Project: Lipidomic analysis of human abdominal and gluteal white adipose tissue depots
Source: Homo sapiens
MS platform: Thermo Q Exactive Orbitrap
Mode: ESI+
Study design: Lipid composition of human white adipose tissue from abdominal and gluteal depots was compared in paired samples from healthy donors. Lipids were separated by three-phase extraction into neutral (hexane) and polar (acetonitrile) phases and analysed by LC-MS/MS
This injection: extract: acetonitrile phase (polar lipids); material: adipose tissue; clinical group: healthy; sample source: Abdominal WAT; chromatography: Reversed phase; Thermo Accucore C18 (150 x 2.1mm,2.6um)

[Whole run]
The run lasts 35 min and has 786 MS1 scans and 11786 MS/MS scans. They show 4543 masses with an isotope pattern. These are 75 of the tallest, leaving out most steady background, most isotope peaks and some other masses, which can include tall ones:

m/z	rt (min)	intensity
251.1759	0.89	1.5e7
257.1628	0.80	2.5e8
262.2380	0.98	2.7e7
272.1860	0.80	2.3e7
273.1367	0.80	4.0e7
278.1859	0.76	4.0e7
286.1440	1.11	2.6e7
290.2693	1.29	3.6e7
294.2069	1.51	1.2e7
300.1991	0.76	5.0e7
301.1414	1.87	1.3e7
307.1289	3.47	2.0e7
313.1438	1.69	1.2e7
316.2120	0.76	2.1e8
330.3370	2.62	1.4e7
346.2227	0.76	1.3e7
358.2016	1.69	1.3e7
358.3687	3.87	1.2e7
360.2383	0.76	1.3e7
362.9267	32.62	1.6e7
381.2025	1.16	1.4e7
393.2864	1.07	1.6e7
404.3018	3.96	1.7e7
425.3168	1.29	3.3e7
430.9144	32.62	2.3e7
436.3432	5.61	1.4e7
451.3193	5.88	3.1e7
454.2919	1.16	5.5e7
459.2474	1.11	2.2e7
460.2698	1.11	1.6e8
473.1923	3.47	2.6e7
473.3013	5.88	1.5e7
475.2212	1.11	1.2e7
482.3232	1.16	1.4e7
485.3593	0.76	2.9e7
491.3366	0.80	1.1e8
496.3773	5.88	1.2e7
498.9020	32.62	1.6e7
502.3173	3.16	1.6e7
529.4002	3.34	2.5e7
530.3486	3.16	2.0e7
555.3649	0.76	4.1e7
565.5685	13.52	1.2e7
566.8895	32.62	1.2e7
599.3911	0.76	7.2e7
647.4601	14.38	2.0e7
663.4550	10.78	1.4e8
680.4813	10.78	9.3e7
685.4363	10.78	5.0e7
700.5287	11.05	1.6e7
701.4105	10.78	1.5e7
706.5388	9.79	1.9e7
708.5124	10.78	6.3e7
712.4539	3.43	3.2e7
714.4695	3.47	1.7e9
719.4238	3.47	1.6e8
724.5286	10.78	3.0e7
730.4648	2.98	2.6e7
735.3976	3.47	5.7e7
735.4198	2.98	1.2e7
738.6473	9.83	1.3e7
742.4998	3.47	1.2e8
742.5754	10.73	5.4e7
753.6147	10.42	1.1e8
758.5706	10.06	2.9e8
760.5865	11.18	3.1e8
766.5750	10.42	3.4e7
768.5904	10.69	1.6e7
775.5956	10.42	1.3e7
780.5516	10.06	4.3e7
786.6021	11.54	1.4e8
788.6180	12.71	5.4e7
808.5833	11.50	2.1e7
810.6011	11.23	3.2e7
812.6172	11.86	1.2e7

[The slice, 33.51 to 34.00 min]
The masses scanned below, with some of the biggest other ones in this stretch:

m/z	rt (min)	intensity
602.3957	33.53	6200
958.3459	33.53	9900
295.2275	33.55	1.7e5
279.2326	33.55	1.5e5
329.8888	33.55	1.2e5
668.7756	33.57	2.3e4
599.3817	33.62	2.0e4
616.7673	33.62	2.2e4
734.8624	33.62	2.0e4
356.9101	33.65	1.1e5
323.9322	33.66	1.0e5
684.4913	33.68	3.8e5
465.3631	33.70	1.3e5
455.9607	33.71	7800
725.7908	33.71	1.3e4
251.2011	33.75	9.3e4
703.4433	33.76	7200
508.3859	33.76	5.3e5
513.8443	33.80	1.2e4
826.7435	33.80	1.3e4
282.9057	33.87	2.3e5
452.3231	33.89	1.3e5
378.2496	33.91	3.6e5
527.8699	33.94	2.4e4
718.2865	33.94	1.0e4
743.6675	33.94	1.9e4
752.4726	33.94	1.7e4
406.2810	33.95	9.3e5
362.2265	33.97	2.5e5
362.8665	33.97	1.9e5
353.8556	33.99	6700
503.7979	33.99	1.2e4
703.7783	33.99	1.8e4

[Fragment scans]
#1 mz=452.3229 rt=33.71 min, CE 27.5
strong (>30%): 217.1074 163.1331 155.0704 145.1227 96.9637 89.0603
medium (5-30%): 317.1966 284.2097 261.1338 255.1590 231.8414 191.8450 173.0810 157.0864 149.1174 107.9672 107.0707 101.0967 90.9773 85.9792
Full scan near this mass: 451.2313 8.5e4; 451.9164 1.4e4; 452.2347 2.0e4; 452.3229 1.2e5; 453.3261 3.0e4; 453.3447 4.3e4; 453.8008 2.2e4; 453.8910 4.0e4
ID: [M+NH4]+ of C22H42O8, probably Bis[2-(2-butoxyethoxy)ethyl] hexandioate, CCCCOCCOCCOC(=O)CCCCC(=O)OCCOCCOCCCC. Estimated probability 0.76.
Structure candidates for C22H42O8 [M+NH4]+, most likely first: Bis[2-(2-butoxyethoxy)ethyl] hexandioate, CCCCOCCOCCOC(=O)CCCCC(=O)OCCOCCOCCCC 76%; other 24%
Fragment ions: 89.0603 C4H9O2+; 101.0967 C6H13O+ (piece *CCOCCCC); 107.0707 C4H11O3+; 145.1227 C8H17O2+ (piece *CCOCCOCCCC); 149.1174 C7H17O3+; 155.0704 C8H11O3+; 157.0864 C8H13O3+; 163.1331 C8H19O3+ (piece *OCCOCCOCCCC); 173.0810 C8H13O4+; 217.1074 C10H17O5+

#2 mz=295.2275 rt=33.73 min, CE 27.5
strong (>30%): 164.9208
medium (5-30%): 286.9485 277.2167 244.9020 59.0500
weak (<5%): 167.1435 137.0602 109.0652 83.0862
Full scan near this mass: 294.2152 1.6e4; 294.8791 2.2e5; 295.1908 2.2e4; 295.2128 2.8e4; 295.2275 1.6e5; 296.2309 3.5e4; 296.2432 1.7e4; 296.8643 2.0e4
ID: Likely formula C18H30O3 ([M+H]+, ion C18H31O3+). Some main peaks are unassigned, so the spectrum may be mixed. The spectrum may be mixed.

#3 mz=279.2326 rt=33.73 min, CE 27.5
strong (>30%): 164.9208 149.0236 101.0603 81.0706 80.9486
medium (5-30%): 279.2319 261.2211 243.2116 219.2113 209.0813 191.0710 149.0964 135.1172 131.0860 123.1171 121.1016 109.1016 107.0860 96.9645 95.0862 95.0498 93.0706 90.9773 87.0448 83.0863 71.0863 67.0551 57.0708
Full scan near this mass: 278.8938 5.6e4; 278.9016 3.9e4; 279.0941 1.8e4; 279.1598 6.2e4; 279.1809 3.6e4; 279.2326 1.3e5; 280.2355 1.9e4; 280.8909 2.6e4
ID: Tentative composition C18H31O2+. May be an in-source fragment. The spectrum may be mixed.

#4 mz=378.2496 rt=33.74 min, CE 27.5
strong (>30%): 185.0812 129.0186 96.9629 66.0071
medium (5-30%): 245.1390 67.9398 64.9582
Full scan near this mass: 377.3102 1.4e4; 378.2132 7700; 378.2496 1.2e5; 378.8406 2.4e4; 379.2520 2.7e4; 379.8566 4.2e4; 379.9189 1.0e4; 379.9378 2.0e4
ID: Tentatively Tributyl citrate, CCCCOC(=O)CC(O)(CC(=O)OCCCC)C(=O)OCCCC (C18H32O7, [M+NH4]+). Estimated probability 0.54.
Structure candidates for C18H32O7 [M+NH4]+, most likely first: Tributyl citrate, CCCCOC(=O)CC(O)(CC(=O)OCCCC)C(=O)OCCCC 54%; tris(2-methylpropyl) 2-hydroxypropane-1,2,3-tricarboxylate, CC(C)COC(=O)CC(O)(CC(=O)OCC(C)C)C(=O)OCC(C)C 11%; tributyl 1-hydroxypropane-1,2,3-tricarboxylate, CCCCOC(=O)CC(C(=O)OCCCC)C(O)C(=O)OCCCC 5%; dibutyl 2-(1-butylperoxyethenyl)-2-hydroxybutanedioate, C=C(OOCCCC)C(O)(CC(=O)OCCCC)C(=O)OCCCC 4%; other 26%
Fragment ions: 129.0186 C5H5O4+; 185.0812 C9H13O4+; 245.1390 C12H21O5+

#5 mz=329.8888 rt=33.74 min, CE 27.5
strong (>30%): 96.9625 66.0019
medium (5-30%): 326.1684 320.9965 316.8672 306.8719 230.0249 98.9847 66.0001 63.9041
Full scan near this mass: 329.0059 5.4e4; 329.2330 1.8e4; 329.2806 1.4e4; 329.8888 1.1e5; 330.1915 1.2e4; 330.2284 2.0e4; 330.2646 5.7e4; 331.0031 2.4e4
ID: Likely inorganic or metal-containing ion. This scan alone may not settle the call. Estimated probability 0.78.

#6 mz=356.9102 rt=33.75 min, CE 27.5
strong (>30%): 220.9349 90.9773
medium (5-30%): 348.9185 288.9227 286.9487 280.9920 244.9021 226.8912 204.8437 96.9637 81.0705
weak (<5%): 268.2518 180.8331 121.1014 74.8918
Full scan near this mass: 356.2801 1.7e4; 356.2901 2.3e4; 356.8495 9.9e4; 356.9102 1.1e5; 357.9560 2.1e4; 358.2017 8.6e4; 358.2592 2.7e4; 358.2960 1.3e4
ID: Likely inorganic or metal-containing ion. This scan alone may not settle the call. Estimated probability 0.78. The spectrum may be mixed.

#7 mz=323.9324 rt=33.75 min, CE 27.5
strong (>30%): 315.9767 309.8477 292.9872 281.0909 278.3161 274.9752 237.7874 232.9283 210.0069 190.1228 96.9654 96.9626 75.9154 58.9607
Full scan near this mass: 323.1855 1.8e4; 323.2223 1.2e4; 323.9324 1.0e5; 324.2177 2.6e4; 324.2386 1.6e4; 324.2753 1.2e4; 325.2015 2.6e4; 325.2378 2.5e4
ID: Likely inorganic or metal-containing ion. Estimated probability 0.65.

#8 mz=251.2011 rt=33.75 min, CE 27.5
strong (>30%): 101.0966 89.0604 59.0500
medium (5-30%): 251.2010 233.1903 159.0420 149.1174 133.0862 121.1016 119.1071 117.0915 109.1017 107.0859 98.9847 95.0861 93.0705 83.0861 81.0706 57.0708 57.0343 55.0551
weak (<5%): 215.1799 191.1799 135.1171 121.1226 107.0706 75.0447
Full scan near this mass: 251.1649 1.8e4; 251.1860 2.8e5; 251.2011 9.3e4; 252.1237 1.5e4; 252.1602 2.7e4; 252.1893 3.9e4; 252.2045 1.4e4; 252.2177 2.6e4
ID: Likely formula C16H26O2 ([M+H]+, ion C16H27O2+). Estimated probability 0.78. The spectrum may be mixed.
Fragment ions: 55.0551 C4H7+; 57.0343 C3H5O+; 57.0708 C4H9+; 59.0500 C3H7O+; 75.0447 C3H7O2+; 81.0706 C6H9+; 83.0861 C6H11+; 93.0705 C7H9+; 95.0861 C7H11+; 101.0966 C6H13O+; 107.0859 C8H11+; 109.1017 C8H13+; 117.0915 C6H13O2+; 119.1071 C6H15O2+; 121.1016 C9H13+; 135.1171 C10H15+; 191.1799 C14H23+; 215.1799 C16H23+; 233.1903 C16H25O+; 251.2010 precursor

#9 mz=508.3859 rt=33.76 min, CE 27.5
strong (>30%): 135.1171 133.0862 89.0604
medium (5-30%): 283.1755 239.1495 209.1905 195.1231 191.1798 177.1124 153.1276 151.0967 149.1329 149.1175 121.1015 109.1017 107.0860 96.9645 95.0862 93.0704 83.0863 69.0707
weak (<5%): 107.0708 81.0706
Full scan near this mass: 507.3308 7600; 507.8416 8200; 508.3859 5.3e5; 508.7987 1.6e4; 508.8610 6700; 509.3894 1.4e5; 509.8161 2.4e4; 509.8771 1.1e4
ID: Likely formula C26H50O8 ([M+NH4]+, ion C26H54NO8+). Estimated probability 0.78.
Fragment ions: 69.0707 C5H9+; 81.0706 C6H9+; 83.0863 C6H11+; 89.0604 C4H9O2+; 93.0704 C7H9+; 95.0862 C7H11+; 107.0708 C4H11O3+; 107.0860 C8H11+; 109.1017 C8H13+; 121.1015 C9H13+; 133.0862 C6H13O3+; 135.1171 C10H15+; 149.1175 C7H17O3+; 149.1329 C11H17+; 151.0967 C6H15O4+; 153.1276 C10H17O+; 177.1124 C8H17O4+; 191.1798 C14H23+; 195.1231 C8H19O5+; 209.1905 C14H25O+; 239.1495 C10H23O6+; 283.1755 C12H27O7+

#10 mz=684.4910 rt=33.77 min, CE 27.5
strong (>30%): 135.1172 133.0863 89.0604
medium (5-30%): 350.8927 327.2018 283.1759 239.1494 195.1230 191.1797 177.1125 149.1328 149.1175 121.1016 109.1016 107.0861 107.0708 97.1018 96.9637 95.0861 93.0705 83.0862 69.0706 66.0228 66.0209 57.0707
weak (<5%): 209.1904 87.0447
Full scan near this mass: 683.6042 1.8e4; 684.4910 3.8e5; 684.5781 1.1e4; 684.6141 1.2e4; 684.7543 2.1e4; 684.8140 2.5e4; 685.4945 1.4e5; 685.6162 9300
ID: Tentative composition C34H70NO12+. Estimated probability 0.70.
Structure candidates for C34H66O12 [M+NH4]+, most likely first: CC(C)CC(C)(C#CC(C)(CC(C)C)OCCOCCOCCOCCOCCO)OCCOCCOCCOCCOCCO 21%; other 79%
Fragment ions: 57.0707 C4H9+; 69.0706 C5H9+; 83.0862 C6H11+; 87.0447 C4H7O2+; 89.0604 C4H9O2+; 93.0705 C7H9+; 95.0861 C7H11+; 97.1018 C7H13+; 107.0708 C4H11O3+; 107.0861 C8H11+; 109.1016 C8H13+; 121.1016 C9H13+; 133.0863 C6H13O3+; 135.1172 C10H15+; 149.1175 C7H17O3+; 149.1328 C11H17+; 177.1125 C8H17O4+; 191.1797 C14H23+; 195.1230 C8H19O5+; 209.1904 C14H25O+; 239.1494 C10H23O6+; 283.1759 C12H27O7+; 327.2018 C14H31O8+

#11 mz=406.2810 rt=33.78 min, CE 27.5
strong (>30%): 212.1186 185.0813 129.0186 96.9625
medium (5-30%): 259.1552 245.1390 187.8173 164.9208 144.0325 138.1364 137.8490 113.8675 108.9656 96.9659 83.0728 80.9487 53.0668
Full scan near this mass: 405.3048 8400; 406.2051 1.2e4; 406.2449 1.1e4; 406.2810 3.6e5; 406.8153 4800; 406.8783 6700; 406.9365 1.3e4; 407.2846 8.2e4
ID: Likely formula C20H36O7 ([M+NH4]+, ion C20H40NO7+). This scan alone may not settle the call. Estimated probability 0.89.
Structure candidates for C20H36O7 [M+NH4]+, most likely first: CCCCCCOC(=O)C(O)(CC(=O)OCCCC)CC(=O)OCCCC 16%; CCCCCCOC(=O)CC(O)(CC(=O)OCCCC)C(=O)OCCCC (in silico) 9%; other 75%
Fragment ions: 129.0186 C5H5O4+; 185.0813 C9H13O4+; 245.1390 C12H21O5+; 259.1552 C13H23O5+

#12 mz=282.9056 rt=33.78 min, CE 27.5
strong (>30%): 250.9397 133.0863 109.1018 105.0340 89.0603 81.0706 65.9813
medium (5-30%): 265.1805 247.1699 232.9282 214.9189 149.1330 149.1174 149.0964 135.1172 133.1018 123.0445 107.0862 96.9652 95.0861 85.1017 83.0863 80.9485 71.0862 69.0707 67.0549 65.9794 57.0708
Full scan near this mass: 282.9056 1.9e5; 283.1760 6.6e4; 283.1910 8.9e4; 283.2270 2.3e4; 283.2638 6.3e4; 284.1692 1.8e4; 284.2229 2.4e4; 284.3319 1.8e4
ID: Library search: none. No formula scored well. Low-mass fragments fit 81.0706 C6H9+, 71.0862 C5H11+, 67.0549 C5H7+. The spectrum may be mixed.

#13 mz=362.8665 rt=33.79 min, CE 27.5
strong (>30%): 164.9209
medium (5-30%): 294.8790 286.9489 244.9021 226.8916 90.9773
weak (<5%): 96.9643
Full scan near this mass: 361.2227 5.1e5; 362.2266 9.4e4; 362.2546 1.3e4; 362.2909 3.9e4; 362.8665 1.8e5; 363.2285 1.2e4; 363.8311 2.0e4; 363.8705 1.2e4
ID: Likely inorganic or metal-containing ion. Estimated probability 0.80.

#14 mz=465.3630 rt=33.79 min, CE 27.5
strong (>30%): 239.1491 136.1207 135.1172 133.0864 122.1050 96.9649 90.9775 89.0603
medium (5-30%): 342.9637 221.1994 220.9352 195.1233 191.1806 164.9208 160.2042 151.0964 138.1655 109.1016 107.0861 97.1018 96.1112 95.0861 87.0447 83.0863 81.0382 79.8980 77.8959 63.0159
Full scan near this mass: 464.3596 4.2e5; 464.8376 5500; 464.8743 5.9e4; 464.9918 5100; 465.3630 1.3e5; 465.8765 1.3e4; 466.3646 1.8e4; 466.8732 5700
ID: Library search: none. No formula scored well. Low-mass fragments fit 135.1172 C10H15+, 133.0864 C6H13O3+, 109.1016 C8H13+, 107.0861 C8H11+, 97.1018 C7H13+, 95.0861 C7H11+, 89.0603 C4H9O2+, 87.0447 C4H7O2+, 83.0863 C6H11+.

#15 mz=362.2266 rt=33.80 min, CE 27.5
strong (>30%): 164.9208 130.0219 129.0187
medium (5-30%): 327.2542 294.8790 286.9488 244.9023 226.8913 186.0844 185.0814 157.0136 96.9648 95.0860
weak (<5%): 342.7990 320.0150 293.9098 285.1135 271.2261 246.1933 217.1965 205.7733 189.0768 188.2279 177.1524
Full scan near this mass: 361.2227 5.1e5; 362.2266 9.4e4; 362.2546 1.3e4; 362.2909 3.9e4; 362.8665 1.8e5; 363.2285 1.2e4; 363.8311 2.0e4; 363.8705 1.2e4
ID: The ion is C18H33O7+. What was isolated is the M+1 isotope of that ion.

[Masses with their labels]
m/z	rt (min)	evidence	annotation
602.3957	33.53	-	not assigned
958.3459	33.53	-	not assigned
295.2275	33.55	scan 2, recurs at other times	probably C18H30O3 [M+H]+ (the spectrum may be mixed) (perhaps background, or a peak's tail)
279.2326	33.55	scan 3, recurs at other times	tentatively C18H31O2+ (the spectrum may be mixed) (perhaps background, or a peak's tail)
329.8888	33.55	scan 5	probably an inorganic or metal-containing ion
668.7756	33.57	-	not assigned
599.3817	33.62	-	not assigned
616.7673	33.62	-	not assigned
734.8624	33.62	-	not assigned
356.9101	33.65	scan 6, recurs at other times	probably an inorganic or metal-containing ion (perhaps background, or a peak's tail)
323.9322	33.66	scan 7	probably an inorganic or metal-containing ion
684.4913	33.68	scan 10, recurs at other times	tentatively C34H70NO12+ (perhaps background, or a peak's tail)
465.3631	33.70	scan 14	not assigned
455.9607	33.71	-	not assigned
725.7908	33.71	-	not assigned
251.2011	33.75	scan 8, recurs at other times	probably C16H26O2 [M+H]+ (the spectrum may be mixed) (perhaps background, or a peak's tail)
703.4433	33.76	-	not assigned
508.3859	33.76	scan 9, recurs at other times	probably C26H50O8 [M+NH4]+ (perhaps background, or a peak's tail)
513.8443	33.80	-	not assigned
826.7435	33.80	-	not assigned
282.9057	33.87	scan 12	not assigned
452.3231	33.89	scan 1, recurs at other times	likely Bis[2-(2-butoxyethoxy)ethyl] hexandioate, C22H42O8 [M+NH4]+, usually a lab contaminant (perhaps background, or a peak's tail)
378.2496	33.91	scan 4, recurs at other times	tentatively Tributyl citrate, C18H32O7 [M+NH4]+, usually a lab contaminant (perhaps background, or a peak's tail)
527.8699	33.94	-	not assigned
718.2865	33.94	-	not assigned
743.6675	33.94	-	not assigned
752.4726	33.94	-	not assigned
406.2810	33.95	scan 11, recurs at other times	probably C20H36O7 [M+NH4]+ (perhaps background, or a peak's tail)
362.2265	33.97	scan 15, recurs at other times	perhaps an isotope peak of C18H33O7+ (perhaps background, or a peak's tail)
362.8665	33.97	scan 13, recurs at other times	probably an inorganic or metal-containing ion (perhaps background, or a peak's tail)
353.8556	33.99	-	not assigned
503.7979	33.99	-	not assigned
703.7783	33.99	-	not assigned